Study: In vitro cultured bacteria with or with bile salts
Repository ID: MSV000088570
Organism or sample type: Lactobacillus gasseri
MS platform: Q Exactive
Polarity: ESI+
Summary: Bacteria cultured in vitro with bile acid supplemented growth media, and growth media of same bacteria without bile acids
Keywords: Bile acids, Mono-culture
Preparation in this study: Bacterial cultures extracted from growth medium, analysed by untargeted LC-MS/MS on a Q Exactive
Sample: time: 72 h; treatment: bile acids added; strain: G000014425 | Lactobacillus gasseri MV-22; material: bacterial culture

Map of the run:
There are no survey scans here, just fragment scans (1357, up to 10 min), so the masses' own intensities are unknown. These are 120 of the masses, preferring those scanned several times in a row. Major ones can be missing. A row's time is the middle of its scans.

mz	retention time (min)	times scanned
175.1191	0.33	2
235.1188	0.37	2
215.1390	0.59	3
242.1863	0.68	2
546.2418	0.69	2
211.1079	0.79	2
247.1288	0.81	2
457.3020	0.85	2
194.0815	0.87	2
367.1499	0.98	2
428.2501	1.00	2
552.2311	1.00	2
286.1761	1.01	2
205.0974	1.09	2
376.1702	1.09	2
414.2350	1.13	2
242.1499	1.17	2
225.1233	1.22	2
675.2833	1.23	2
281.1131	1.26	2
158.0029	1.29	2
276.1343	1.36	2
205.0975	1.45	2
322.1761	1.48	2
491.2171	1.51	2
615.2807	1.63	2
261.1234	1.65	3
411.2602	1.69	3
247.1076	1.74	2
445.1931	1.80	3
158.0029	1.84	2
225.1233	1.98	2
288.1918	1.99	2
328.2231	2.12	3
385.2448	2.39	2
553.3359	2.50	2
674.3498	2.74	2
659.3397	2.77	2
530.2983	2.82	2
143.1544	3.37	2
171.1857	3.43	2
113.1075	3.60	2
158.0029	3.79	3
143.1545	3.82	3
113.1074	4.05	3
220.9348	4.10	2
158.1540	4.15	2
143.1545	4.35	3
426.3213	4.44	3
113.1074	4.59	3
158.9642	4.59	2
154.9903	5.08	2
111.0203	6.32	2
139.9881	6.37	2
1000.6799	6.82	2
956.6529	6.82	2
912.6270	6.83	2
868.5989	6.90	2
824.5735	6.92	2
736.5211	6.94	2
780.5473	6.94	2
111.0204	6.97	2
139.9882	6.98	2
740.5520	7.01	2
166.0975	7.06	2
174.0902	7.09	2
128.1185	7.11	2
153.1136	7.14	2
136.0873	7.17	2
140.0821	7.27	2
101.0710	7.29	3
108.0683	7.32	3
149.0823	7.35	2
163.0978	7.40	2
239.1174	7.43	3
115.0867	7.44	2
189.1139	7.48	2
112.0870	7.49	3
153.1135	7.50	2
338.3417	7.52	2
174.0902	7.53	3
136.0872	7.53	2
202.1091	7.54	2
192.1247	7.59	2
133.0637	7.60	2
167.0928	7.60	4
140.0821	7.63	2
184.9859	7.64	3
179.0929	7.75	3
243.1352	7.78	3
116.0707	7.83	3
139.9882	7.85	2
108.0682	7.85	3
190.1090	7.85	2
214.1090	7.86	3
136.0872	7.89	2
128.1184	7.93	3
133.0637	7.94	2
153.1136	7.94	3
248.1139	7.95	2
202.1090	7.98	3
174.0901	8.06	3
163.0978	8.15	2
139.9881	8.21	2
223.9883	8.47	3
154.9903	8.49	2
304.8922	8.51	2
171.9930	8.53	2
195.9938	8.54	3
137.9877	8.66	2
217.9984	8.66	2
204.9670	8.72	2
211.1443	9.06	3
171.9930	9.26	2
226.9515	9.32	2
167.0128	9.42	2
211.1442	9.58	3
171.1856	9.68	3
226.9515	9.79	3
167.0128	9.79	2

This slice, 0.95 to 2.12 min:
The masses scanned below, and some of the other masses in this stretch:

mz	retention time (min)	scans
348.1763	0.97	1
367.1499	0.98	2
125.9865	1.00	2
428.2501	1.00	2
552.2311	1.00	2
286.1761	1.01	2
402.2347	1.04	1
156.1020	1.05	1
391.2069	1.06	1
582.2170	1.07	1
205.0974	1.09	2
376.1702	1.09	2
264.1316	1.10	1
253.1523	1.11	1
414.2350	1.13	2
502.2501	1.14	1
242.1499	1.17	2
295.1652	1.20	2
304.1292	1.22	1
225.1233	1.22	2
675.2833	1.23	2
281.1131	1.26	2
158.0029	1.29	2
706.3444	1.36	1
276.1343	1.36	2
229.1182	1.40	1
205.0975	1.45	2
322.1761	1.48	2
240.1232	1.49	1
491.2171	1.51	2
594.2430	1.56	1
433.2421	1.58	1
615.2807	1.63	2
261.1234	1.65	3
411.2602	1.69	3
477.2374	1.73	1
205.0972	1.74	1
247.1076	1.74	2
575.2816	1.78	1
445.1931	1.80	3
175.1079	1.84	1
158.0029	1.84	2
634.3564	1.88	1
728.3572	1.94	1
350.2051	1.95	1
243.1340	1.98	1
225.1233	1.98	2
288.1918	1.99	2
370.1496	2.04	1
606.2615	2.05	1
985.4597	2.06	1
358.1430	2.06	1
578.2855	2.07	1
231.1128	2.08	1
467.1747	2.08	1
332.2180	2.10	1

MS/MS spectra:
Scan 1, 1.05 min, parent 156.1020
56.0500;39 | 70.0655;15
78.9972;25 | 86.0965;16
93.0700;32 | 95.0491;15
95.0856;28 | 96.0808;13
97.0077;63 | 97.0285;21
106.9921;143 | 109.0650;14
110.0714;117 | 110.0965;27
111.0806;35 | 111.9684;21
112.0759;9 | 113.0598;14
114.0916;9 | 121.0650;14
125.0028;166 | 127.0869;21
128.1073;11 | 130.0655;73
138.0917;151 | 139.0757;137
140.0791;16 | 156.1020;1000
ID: Likely formula C8H13NO2 ([M+H]+, ion C8H14NO2+).

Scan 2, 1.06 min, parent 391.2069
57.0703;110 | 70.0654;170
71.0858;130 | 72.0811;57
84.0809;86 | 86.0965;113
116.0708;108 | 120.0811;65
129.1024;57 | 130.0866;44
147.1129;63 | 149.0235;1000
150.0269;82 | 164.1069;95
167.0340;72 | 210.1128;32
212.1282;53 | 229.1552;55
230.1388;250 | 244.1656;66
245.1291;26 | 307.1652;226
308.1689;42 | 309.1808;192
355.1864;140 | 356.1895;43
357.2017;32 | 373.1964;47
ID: Best ion formula, uncertain: C17H31N2O8+. This spectrum alone may not be enough to confirm it. Estimated probability 0.60.
Fragment ions:
- m/z 57.0703 C4H9+
- m/z 70.0654 C4H8N+
- m/z 71.0858 C5H11+
- m/z 72.0811 C4H10N+
- m/z 84.0809 C5H10N+
- m/z 86.0965 C5H12N+
- m/z 116.0708 C5H10NO2+
- m/z 120.0811 C8H10N+
- m/z 129.1024 C6H13N2O+
- m/z 130.0866 C6H12NO2+
- m/z 147.1129 C6H15N2O2+
- m/z 149.0235 C8H5O3+
- m/z 164.1069 C10H14NO+
- m/z 167.0340 C8H7O4+
- m/z 212.1282 C11H18NO3+ loss of C6H13NO5
- m/z 229.1552 C11H21N2O3+ loss of C6H10O5
- m/z 230.1388 C11H20NO4+ loss of C6H11NO4
- m/z 307.1652 C16H23N2O4+
- m/z 309.1808 C16H25N2O4+
- m/z 355.1864 C17H27N2O6+ loss of 2 H2O
- m/z 373.1964 C17H29N2O7+ loss of H2O

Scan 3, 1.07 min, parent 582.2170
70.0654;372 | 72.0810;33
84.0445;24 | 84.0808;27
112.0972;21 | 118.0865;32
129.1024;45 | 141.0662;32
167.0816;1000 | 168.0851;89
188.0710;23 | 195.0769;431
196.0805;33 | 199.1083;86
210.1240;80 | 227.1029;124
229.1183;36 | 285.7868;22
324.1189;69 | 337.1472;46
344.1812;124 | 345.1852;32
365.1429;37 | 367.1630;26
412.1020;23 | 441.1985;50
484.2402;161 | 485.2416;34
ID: Likely formula C21H36N5O12P ([M+H]+, ion C21H37N5O12P+). Estimated probability 0.89.
Fragment ions:
- m/z 70.0654 C4H8N+
- m/z 129.1024 C6H13N2O+
- m/z 167.0816 C8H11N2O2+
- m/z 195.0769 C9H11N2O3+
- m/z 199.1083 C9H15N2O3+
- m/z 210.1240 C10H16N3O2+
- m/z 227.1029 C10H15N2O4+
- m/z 324.1189 C14H18N3O6+
- m/z 344.1812 C15H26N3O6+
- m/z 441.1985 C19H29N4O8+ loss of C2H8NO4P
- m/z 484.2402 C21H34N5O8+ loss of H3PO4

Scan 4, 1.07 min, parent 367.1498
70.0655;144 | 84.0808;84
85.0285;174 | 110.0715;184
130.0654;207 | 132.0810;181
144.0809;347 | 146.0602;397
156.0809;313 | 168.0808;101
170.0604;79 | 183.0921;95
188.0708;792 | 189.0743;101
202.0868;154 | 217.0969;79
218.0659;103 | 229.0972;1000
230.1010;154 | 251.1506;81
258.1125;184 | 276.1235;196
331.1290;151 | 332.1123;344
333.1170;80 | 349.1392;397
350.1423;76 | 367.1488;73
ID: [M+H]+ of C17H22N2O7; best candidate, uncertain: 1-beta-D-Glucopyranosyl-L-tryptophan, NC(Cc1cn(C2OC(CO)C(O)C(O)C2O)c2ccccc12)C(=O)O. Estimated probability 0.68.
Possible structures for C17H22N2O7 [M+H]+ (probability):
- 1-beta-D-Glucopyranosyl-L-tryptophan, NC(Cc1cn(C2OC(CO)C(O)C(O)C2O)c2ccccc12)C(=O)O (68%)
- Tryptophan 2-C-mannoside, NC(Cc1c(C2OC(CO)C(O)C(O)C2O)[nH]c2ccccc12)C(=O)O (9%)
- something else (23%)
Fragment ions:
- m/z 70.0655 C4H8N+
- m/z 84.0808 C5H10N+
- m/z 85.0285 C4H5O2+
- m/z 130.0654 C9H8N+
- m/z 132.0810 C9H10N+
- m/z 144.0809 C10H10N+
- m/z 146.0602 C9H8NO+
- m/z 156.0809 C11H10N+
- m/z 168.0808 C12H10N+ loss of C5H13NO7
- m/z 170.0604 C11H8NO+ loss of C6H15NO6
- m/z 183.0921 C12H11N2+ loss of C5H12O7
- m/z 188.0708 C11H10NO2+ loss of C6H13NO5
- m/z 202.0868 C12H12NO2+ loss of C5H11NO5
- m/z 217.0969 C12H13N2O2+ loss of C5H10O5
- m/z 218.0659 C8H12NO6+ loss of C9H11NO
- m/z 229.0972 C13H13N2O2+ loss of C4H10O5
- m/z 258.1125 C15H16NO3+ loss of C2H7NO4
- m/z 276.1235 C15H18NO4+ loss of C2H5NO3
- m/z 331.1290 C17H19N2O5+ loss of 2 H2O
- m/z 332.1123 C17H18NO6+ loss of H2O + NH3
- m/z 349.1392 C17H21N2O6+ loss of H2O
- m/z 367.1488 C17H23N2O7+ (precursor)

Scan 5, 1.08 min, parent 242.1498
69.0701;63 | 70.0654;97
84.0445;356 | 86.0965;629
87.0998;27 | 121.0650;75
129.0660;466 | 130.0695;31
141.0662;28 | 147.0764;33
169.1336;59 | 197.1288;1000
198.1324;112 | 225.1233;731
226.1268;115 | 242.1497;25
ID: Tentatively CC(C)CC1NC(=O)C(CCC(N)=O)NC1=O or a related isomer (C11H19N3O3, [M+H]+). Estimated probability 0.63.
Fragment ions:
- m/z 69.0701 C5H9+ loss of C6H11N3O3
- m/z 70.0654 C4H8N+ loss of C7H12N2O3
- m/z 84.0445 C4H6NO+ loss of C7H14N2O2
- m/z 86.0965 C5H12N+ loss of C6H8N2O3
- m/z 121.0650 C8H9O+ loss of C3H11N3O2
- m/z 129.0660 C5H9N2O2+ loss of C6H11NO
- m/z 169.1336 C9H17N2O+ loss of C2H3NO2
- m/z 197.1288 C10H17N2O2+ loss of CH3NO
- m/z 225.1233 C11H17N2O3+ loss of NH3
- m/z 242.1497 C11H20N3O3+ (precursor)

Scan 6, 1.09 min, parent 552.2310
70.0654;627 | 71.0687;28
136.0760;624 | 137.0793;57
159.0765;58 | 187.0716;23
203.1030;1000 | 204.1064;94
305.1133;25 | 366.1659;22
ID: Tentatively CC(NC(=O)C(N)CC(=O)O)C(=O)NC(Cc1ccc(O)cc1)C(=O)N1CCCC1C(=O)NC(CO)C(=O)O or a related isomer (C24H33N5O10, [M+H]+). Estimated probability 0.52.
Possible structures for C24H33N5O10 [M+H]+ (probability):
- CC(NC(=O)C(N)CC(=O)O)C(=O)NC(Cc1ccc(O)cc1)C(=O)N1CCCC1C(=O)NC(CO)C(=O)O (24%)
- NCC(=O)NC(CCC(=O)O)C(=O)NC(Cc1ccc(O)cc1)C(=O)N1CCCC1C(=O)NC(CO)C(=O)O (in silico) (3%)
- something else (73%)
Fragment ions:
- m/z 70.0654 C4H8N+
- m/z 136.0760 C8H10NO+
- m/z 159.0765 C6H11N2O3+
- m/z 203.1030 C8H15N2O4+

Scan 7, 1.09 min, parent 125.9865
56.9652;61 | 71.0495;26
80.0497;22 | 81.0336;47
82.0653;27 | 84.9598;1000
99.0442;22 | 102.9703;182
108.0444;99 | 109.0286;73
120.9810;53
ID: Likely calcium adduct ion: CaC3H4NO2+. Estimated probability 0.65.

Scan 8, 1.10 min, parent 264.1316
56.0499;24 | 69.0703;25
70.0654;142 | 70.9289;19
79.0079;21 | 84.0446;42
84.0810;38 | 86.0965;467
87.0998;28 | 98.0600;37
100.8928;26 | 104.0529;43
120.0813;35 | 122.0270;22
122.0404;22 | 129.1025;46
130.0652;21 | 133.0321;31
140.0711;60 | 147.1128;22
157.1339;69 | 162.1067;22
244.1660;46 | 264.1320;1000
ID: Elutes with scan 5, and together they fit one molecule, C11H19N3O3, as [M+H]+ there and [M+Na]+ here. That would make the ion C11H19N3NaO3+.
Fragment ions:
- m/z 56.0499 C3H6N+
- m/z 69.0703 C5H9+ loss of C6H10N3NaO3
- m/z 70.0654 C4H8N+ loss of C7H11N2NaO3
- m/z 84.0446 C4H6NO+ loss of C7H13N2NaO2
- m/z 84.0810 C5H10N+ loss of C6H9N2NaO3
- m/z 86.0965 C5H12N+ loss of C6H7N2NaO3
- m/z 98.0600 C5H8NO+ loss of C6H11N2NaO2
- m/z 120.0813 C8H10N+ loss of C3H9N2NaO3
- m/z 129.1025 C6H13N2O+ loss of C5H6NNaO2
- m/z 130.0652 C9H8N+
- m/z 140.0711 C7H10NO2+ loss of C4H9N2NaO
- m/z 147.1128 C6H15N2O2+ loss of C5H4NNaO
- m/z 157.1339 C8H17N2O+ loss of C3H2NNaO2
- m/z 264.1320 C11H19N3NaO3+ (precursor)

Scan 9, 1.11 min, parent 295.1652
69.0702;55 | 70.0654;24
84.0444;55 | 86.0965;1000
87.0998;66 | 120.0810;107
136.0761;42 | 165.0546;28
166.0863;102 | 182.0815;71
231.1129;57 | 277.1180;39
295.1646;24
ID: Tentatively H-Leu-Tyr-OH, CC(C)CC(N)C(=O)NC(Cc1ccc(O)cc1)C(=O)O or a related isomer (C15H22N2O4, [M+H]+). Estimated probability 0.56.
Fragment ions:
- m/z 69.0702 C5H9+
- m/z 84.0444 C4H6NO+
- m/z 86.0965 C5H12N+
- m/z 120.0810 C8H10N+ loss of C7H13NO4
- m/z 136.0761 C8H10NO+ loss of C7H13NO3
- m/z 166.0863 C9H12NO2+ loss of C6H11NO2
- m/z 182.0815 C9H12NO3+ loss of C6H11NO
- m/z 231.1129 C13H15N2O2+
- m/z 295.1646 C15H23N2O4+ (precursor)

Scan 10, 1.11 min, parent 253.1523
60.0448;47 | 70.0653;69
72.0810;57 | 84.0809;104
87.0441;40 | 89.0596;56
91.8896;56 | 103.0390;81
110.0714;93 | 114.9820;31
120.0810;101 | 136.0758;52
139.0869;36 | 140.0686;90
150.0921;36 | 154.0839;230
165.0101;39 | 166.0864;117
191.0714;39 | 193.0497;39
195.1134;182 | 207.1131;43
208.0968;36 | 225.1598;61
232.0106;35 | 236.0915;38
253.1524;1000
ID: Best ion formula, uncertain: C11H22N2NaO3+. May be an in-source fragment. Estimated probability 0.83.
Fragment ions:
- m/z 60.0448 C2H6NO+ loss of C9H16NNaO2
- m/z 70.0653 C4H8N+ loss of C7H14NNaO3
- m/z 72.0810 C4H10N+ loss of C7H12NNaO3
- m/z 84.0809 C5H10N+ loss of C6H12NNaO3
- m/z 87.0441 C4H7O2+ loss of C7H15N2NaO
- m/z 103.0390 C4H7O3+ loss of C7H15N2Na
- m/z 120.0810 C8H10N+
- m/z 136.0758 C8H10NO+
- m/z 139.0869 C7H11N2O+
- m/z 140.0686 C5H11NNaO2+ loss of C6H11NO
- m/z 150.0921 C9H12NO+
- m/z 154.0839 C6H13NNaO2+ loss of C5H9NO
- m/z 166.0864 C9H12NO2+
- m/z 253.1524 C11H22N2NaO3+ (precursor)

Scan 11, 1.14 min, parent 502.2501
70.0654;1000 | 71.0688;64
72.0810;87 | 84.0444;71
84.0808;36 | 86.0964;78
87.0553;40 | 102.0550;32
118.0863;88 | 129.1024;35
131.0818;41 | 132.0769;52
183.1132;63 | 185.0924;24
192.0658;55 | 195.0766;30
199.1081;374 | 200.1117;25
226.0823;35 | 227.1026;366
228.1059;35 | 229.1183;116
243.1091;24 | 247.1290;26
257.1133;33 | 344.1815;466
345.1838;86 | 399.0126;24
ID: Likely formula C21H35N5O9 ([M+H]+, ion C21H36N5O9+). Estimated probability 0.77.
Fragment ions:
- m/z 70.0654 C4H8N+
- m/z 72.0810 C4H10N+
- m/z 84.0444 C4H6NO+
- m/z 86.0964 C5H12N+
- m/z 87.0553 C3H7N2O+
- m/z 118.0863 C5H12NO2+
- m/z 131.0818 C5H11N2O2+
- m/z 132.0769 C4H10N3O2+
- m/z 183.1132 C9H15N2O2+
- m/z 192.0658 C10H10NO3+
- m/z 199.1081 C9H15N2O3+
- m/z 227.1026 C10H15N2O4+
- m/z 229.1183 C10H17N2O4+
- m/z 344.1815 C15H26N3O6+ loss of C6H10N2O3

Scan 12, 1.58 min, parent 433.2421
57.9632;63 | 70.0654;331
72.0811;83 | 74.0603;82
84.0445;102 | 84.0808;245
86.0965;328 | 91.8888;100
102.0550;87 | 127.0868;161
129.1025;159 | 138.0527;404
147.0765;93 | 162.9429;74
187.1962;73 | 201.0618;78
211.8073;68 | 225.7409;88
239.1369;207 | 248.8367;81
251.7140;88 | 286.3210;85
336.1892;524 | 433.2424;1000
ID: Likely formula C20H34N4O5 ([M+Na]+, ion C20H34N4NaO5+). Estimated probability 0.89.
Possible structures for C20H34N4O5 [M+Na]+ (probability):
- CC(C)C(N)C(=O)NC(C(=O)N1CCCC1C(=O)N1CCCC1C(=O)O)C(C)C (34%)
- something else (66%)
Fragment ions:
- m/z 70.0654 C4H8N+
- m/z 72.0811 C4H10N+
- m/z 74.0603 C3H8NO+
- m/z 84.0445 C4H6NO+
- m/z 84.0808 C5H10N+
- m/z 86.0965 C5H12N+
- m/z 102.0550 C4H8NO2+
- m/z 127.0868 C6H11N2O+
- m/z 129.1025 C6H13N2O+
- m/z 138.0527 C5H9NNaO2+
- m/z 147.0765 C5H11N2O3+
- m/z 201.0618 C6H9N4O4+
- m/z 239.1369 C10H20N2NaO3+ loss of C10H14N2O2
- m/z 336.1892 C15H27N3NaO4+ loss of C5H7NO
- m/z 433.2424 C20H34N4NaO5+ (precursor)

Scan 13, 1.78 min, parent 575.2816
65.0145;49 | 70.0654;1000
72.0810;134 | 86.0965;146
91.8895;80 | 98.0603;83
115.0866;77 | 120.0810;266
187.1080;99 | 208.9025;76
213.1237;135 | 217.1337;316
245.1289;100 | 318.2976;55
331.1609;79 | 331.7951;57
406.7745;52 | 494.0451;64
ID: Tentatively NC(=O)CCC(NC(=O)C1CCCN1C(=O)C1CCCN1C(=O)C(N)Cc1ccccc1)C(=O)NC(CO)C(=O)O or a related isomer (C27H38N6O8, [M+H]+). Estimated probability 0.53.
Fragment ions:
- m/z 70.0654 C4H8N+
- m/z 72.0810 C4H10N+
- m/z 86.0965 C5H12N+
- m/z 98.0603 C5H8NO+
- m/z 115.0866 C5H11N2O+
- m/z 120.0810 C8H10N+
- m/z 187.1080 C8H15N2O3+
- m/z 213.1237 C10H17N2O3+
- m/z 217.1337 C13H17N2O+
- m/z 245.1289 C14H17N2O2+
- m/z 331.1609 C13H23N4O6+

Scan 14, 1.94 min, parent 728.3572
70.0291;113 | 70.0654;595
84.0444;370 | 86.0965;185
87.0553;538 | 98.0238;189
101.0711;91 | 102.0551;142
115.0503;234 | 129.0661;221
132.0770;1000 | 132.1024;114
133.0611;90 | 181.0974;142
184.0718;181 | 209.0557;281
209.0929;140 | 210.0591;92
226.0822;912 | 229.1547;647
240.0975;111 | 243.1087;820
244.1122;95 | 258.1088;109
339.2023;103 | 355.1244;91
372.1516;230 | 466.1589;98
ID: Likely formula C30H49N9O12 ([M+H]+, ion C30H50N9O12+). Estimated probability 0.76.
Fragment ions:
- m/z 70.0291 C3H4NO+
- m/z 70.0654 C4H8N+
- m/z 84.0444 C4H6NO+
- m/z 86.0965 C5H12N+
- m/z 87.0553 C3H7N2O+
- m/z 98.0238 C4H4NO2+
- m/z 101.0711 C4H9N2O+
- m/z 102.0551 C4H8NO2+
- m/z 115.0503 C4H7N2O2+
- m/z 129.0661 C5H9N2O2+
- m/z 132.0770 C4H10N3O2+
- m/z 132.1024 C6H14NO2+
- m/z 133.0611 C4H9N2O3+
- m/z 181.0974 C9H13N2O2+
- m/z 184.0718 C7H10N3O3+
- m/z 209.0557 C9H9N2O4+
- m/z 209.0929 C10H13N2O3+
- m/z 226.0822 C9H12N3O4+
- m/z 229.1547 C11H21N2O3+
- m/z 240.0975 C10H14N3O4+
- m/z 243.1087 C9H15N4O4+
- m/z 258.1088 C10H16N3O5+

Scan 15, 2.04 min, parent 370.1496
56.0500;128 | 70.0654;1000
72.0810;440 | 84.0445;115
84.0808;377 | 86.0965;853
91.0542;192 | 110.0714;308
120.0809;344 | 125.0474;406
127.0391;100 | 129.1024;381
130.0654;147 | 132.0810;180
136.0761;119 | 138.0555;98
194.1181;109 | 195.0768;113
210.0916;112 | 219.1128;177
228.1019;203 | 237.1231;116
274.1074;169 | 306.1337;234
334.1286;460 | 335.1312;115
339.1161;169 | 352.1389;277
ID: Best ion formula, uncertain: C17H24NO8+. Estimated probability 0.55.
Fragment ions:
- m/z 56.0500 C3H6N+
- m/z 70.0654 C4H8N+
- m/z 72.0810 C4H10N+
- m/z 84.0445 C4H6NO+
- m/z 84.0808 C5H10N+
- m/z 86.0965 C5H12N+
- m/z 91.0542 C7H7+
- m/z 120.0809 C8H10N+
- m/z 125.0474 C6H7NO2+•
- m/z 127.0391 C6H7O3+
- m/z 130.0654 C9H8N+
- m/z 132.0810 C9H10N+
- m/z 136.0761 C8H10NO+
- m/z 138.0555 C7H8NO2+
- m/z 194.1181 C11H16NO2+ loss of C6H8O6
- m/z 210.0916 C14H12NO+
- m/z 228.1019 C14H14NO2+
- m/z 274.1074 C15H16NO4+
- m/z 306.1337 C16H20NO5+ loss of CH2O2 + H2O
- m/z 334.1286 C17H20NO6+ loss of 2 H2O
- m/z 352.1389 C17H22NO7+ loss of H2O

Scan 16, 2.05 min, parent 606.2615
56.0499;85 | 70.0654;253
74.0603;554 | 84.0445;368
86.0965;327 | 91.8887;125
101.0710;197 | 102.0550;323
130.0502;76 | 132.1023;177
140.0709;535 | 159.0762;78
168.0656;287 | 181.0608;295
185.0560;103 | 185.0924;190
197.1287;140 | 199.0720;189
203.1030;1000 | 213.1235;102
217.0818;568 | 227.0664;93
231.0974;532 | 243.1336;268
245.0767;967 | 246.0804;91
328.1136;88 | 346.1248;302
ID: Likely formula C24H39N5O13 ([M+H]+, ion C24H40N5O13+). Estimated probability 0.97.
Fragment ions:
- m/z 56.0499 C3H6N+
- m/z 70.0654 C4H8N+
- m/z 74.0603 C3H8NO+
- m/z 84.0445 C4H6NO+
- m/z 86.0965 C5H12N+
- m/z 101.0710 C4H9N2O+
- m/z 102.0550 C4H8NO2+
- m/z 130.0502 C5H8NO3+
- m/z 132.1023 C6H14NO2+
- m/z 140.0709 C7H10NO2+
- m/z 159.0762 C6H11N2O3+
- m/z 168.0656 C8H10NO3+
- m/z 181.0608 C8H9N2O3+
- m/z 185.0560 C7H9N2O4+
- m/z 185.0924 C8H13N2O3+
- m/z 197.1287 C10H17N2O2+
- m/z 199.0720 C8H11N2O4+
- m/z 203.1030 C8H15N2O4+
- m/z 213.1235 C10H17N2O3+
- m/z 217.0818 C8H13N2O5+
- m/z 227.0664 C9H11N2O5+
- m/z 231.0974 C9H15N2O5+
- m/z 243.1336 C11H19N2O4+
- m/z 245.0767 C9H13N2O6+
- m/z 328.1136 C13H18N3O7+
- m/z 346.1248 C13H20N3O8+

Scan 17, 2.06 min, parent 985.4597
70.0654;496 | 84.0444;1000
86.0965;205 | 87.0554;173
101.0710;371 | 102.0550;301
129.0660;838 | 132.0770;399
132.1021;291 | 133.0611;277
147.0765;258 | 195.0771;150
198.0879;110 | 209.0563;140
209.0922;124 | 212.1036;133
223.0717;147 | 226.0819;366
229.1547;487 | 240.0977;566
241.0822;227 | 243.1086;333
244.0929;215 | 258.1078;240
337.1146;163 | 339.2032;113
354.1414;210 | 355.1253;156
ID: Low-mass fragments fit 147.0765 C5H11N2O3+, 132.1021 C6H14NO2+, 129.0660 C5H9N2O2+, 102.0550 C4H8NO2+, 101.0710 C4H9N2O+, 87.0554 C3H7N2O+, 86.0965 C5H12N+, 84.0444 C4H6NO+, 70.0654 C4H8N+. Commonly read as 84.0444 (glutamate or glutamine fragment), 70.0654 (proline immonium), though other structures fit. Formula: undetermined. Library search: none.

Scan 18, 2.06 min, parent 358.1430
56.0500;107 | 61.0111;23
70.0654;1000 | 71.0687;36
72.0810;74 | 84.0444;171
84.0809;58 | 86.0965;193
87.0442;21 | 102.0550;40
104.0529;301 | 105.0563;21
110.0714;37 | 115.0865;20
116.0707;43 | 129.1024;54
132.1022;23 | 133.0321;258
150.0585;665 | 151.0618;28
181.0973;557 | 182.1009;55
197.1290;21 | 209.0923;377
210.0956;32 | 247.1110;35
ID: Likely formula C15H23N3O5S ([M+H]+, ion C15H24N3O5S+). Estimated probability 0.90.
Possible structures (probability):
- Glu-Pro-Met, CSCCC(NC(=O)C1CCCN1C(=O)C(N)CCC(=O)O)C(=O)O as [M+H-H2O]+ (12%)
- CSCCC(NC(=O)C1CCCN1C(=O)C1CCC(=O)N1)C(=O)O as [M+H]+ (in silico) (12%)
- something else (76%)
Fragment ions:
- m/z 56.0500 C3H6N+
- m/z 70.0654 C4H8N+
- m/z 72.0810 C4H10N+
- m/z 84.0444 C4H6NO+
- m/z 84.0809 C5H10N+
- m/z 86.0965 C5H12N+
- m/z 102.0550 C4H8NO2+
- m/z 104.0529 C4H10NS+
- m/z 116.0707 C5H10NO2+
- m/z 129.1024 C6H13N2O+
- m/z 133.0321 C5H9O2S+
- m/z 150.0585 C5H12NO2S+
- m/z 181.0973 C9H13N2O2+ loss of C6H11NO3S
- m/z 209.0923 C10H13N2O3+ loss of C5H11NO2S

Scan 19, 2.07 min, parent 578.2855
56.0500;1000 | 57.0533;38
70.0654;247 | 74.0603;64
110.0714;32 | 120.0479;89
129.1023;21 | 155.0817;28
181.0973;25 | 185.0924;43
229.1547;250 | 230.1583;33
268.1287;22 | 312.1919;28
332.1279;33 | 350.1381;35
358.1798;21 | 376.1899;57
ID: Likely formula C24H43N5O9S ([M+H]+, ion C24H44N5O9S+). Estimated probability 0.99.
Possible structures for C24H43N5O9S [M+H]+ (probability):
- CC(C)CC(NC(=O)C1CCCN1C(=O)C(CCS(C)=O)NC(=O)C(NC(=O)C(N)C(C)O)C(C)O)C(=O)O (in silico) (10%)
- CCC(C)C(NC(=O)C1CCCN1C(=O)C(CCS(C)=O)NC(=O)C(NC(=O)C(N)C(C)O)C(C)O)C(=O)O (in silico) (3%)
- something else (87%)
Fragment ions:
- m/z 56.0500 C3H6N+
- m/z 70.0654 C4H8N+
- m/z 74.0603 C3H8NO+
- m/z 120.0479 C4H10NOS+
- m/z 185.0924 C8H13N2O3+
- m/z 229.1547 C11H21N2O3+
- m/z 376.1899 C16H30N3O5S+

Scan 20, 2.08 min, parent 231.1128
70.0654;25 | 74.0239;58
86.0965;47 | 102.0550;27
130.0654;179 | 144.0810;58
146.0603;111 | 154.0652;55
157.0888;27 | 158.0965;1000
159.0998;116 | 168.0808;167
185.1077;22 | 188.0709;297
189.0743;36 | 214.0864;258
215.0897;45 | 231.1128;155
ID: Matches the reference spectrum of Tetrahydroharman-3-carboxylic acid. Formula C13H14N2O2, ion [M+H]+, structure CC1NC(C(=O)O)Cc2c1[nH]c1ccccc21.
Fragment ions:
- m/z 74.0239 C2H4NO2+ loss of C11H11N
- m/z 102.0550 C4H8NO2+ loss of C9H7N
- m/z 130.0654 C9H8N+ indolylmethyl (quinolinium)
- m/z 144.0810 C10H10N+ loss of C3H5NO2
- m/z 146.0603 C9H8NO+ loss of C4H7NO
- m/z 154.0652 C11H8N+ loss of C2H7NO2
- m/z 158.0965 C11H12N+ loss of C2H3NO2
- m/z 168.0808 C12H10N+ loss of CH5NO2
- m/z 185.1077 C12H13N2+ loss of CH2O2
- m/z 188.0709 C11H10NO2+ loss of C2H5N
- m/z 214.0864 C13H12NO2+ loss of NH3
- m/z 231.1128 C13H15N2O2+ (precursor)

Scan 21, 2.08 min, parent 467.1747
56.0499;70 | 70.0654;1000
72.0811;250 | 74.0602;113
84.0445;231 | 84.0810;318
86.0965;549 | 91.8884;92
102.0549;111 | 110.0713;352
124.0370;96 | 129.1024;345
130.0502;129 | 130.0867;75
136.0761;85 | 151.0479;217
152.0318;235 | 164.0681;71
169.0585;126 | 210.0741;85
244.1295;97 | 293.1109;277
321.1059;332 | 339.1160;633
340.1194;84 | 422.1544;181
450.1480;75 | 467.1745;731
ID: Precursor loses CH3NO to 422.1544. Low-mass fragments fit 136.0761 C8H10NO+, 130.0867 C6H12NO2+, 130.0502 C5H8NO3+, 129.1024 C6H13N2O+, 110.0713 C5H8N3+, 102.0549 C4H8NO2+, 86.0965 C5H12N+, 84.0810 C5H10N+, 84.0445 C4H6NO+, 74.0602 C3H8NO+, 72.0811 C4H10N+, 70.0654 C4H8N+, 56.0499 C3H6N+. Commonly read as 110.0713 (histidine immonium), 86.0965 (leucine or isoleucine immonium), 84.0810 (lysine or pipecolate immonium), though other structures fit. Tentative formulas, best first: C18H28N4NaO9+, score 0.34. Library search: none.

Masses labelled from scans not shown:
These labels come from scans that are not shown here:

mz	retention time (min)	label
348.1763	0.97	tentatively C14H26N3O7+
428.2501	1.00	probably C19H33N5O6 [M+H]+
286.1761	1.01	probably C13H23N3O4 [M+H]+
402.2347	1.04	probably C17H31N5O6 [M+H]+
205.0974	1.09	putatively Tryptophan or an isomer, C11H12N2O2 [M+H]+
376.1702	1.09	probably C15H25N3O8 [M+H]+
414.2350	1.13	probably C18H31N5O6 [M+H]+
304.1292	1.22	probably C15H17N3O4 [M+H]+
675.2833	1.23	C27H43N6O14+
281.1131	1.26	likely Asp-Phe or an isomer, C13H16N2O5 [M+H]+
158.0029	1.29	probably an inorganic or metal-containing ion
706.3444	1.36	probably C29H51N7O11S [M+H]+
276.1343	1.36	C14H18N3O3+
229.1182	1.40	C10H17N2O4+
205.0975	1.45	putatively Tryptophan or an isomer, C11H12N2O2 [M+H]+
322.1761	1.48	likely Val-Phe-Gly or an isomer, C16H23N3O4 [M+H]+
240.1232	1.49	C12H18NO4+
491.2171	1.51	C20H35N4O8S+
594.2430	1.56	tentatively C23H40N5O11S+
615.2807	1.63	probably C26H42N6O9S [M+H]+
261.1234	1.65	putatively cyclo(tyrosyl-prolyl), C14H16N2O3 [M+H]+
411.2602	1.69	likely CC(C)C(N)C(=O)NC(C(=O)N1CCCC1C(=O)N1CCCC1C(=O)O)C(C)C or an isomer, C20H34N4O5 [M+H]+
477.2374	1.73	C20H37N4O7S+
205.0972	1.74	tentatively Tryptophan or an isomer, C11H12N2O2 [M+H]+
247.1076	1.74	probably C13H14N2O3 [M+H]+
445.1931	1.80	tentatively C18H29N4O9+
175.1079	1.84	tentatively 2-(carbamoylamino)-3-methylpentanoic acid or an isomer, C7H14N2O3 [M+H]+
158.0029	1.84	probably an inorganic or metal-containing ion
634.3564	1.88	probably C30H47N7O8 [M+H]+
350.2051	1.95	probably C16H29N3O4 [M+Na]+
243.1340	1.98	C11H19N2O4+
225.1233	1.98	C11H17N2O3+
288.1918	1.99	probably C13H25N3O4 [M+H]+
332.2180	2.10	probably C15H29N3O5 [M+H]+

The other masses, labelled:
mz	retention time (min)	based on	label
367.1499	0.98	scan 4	tentatively 1-beta-D-Glucopyranosyl-L-tryptophan, C17H22N2O7 [M+H]+
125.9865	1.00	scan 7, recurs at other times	probably a calcium adduct ion (perhaps background, or a peak's tail)
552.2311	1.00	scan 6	tentatively CC(NC(=O)C(N)CC(=O)O)C(=O)NC(Cc1ccc(O)cc1)C(=O)N1CCCC1C(=O)NC(CO)C(=O)O or an isomer, C24H33N5O10 [M+H]+
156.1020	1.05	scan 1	probably C8H13NO2 [M+H]+
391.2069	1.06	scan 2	tentatively C17H31N2O8+
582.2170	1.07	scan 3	probably C21H36N5O12P [M+H]+
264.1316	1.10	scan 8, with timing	probably [M+Na]+ of the molecule that gives 242.1499 (tentatively CC(C)CC1NC(=O)C(CCC(N)=O)NC1=O or an isomer)
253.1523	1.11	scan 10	tentatively C11H22N2NaO3+
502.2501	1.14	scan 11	probably C21H35N5O9 [M+H]+
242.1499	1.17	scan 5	tentatively CC(C)CC1NC(=O)C(CCC(N)=O)NC1=O or an isomer, C11H19N3O3 [M+H]+
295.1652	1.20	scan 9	tentatively H-Leu-Tyr-OH or an isomer, C15H22N2O4 [M+H]+
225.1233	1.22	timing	probably [M+H-NH3]+ of the molecule that gives 242.1499 (tentatively CC(C)CC1NC(=O)C(CCC(N)=O)NC1=O or an isomer)
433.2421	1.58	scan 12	probably C20H34N4O5 [M+Na]+
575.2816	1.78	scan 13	tentatively NC(=O)CCC(NC(=O)C1CCCN1C(=O)C1CCCN1C(=O)C(N)Cc1ccccc1)C(=O)NC(CO)C(=O)O or an isomer, C27H38N6O8 [M+H]+
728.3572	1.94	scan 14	probably C30H49N9O12 [M+H]+
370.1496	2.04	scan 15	tentatively C17H24NO8+
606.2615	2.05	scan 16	probably C24H39N5O13 [M+H]+
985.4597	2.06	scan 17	unassigned
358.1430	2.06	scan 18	probably C15H23N3O5S [M+H]+
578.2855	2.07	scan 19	probably C24H43N5O9S [M+H]+
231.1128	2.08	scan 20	putatively Tetrahydroharman-3-carboxylic acid, C13H14N2O2 [M+H]+
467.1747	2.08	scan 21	unassigned

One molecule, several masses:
- At 1.17 min, 3 masses probably come from one molecule, tentatively CC(C)CC1NC(=O)C(CCC(N)=O)NC1=O or an isomer (C11H19N3O3): 242.1499 [M+H]+, 264.1316 [M+Na]+ and 225.1233 [M+H-NH3]+.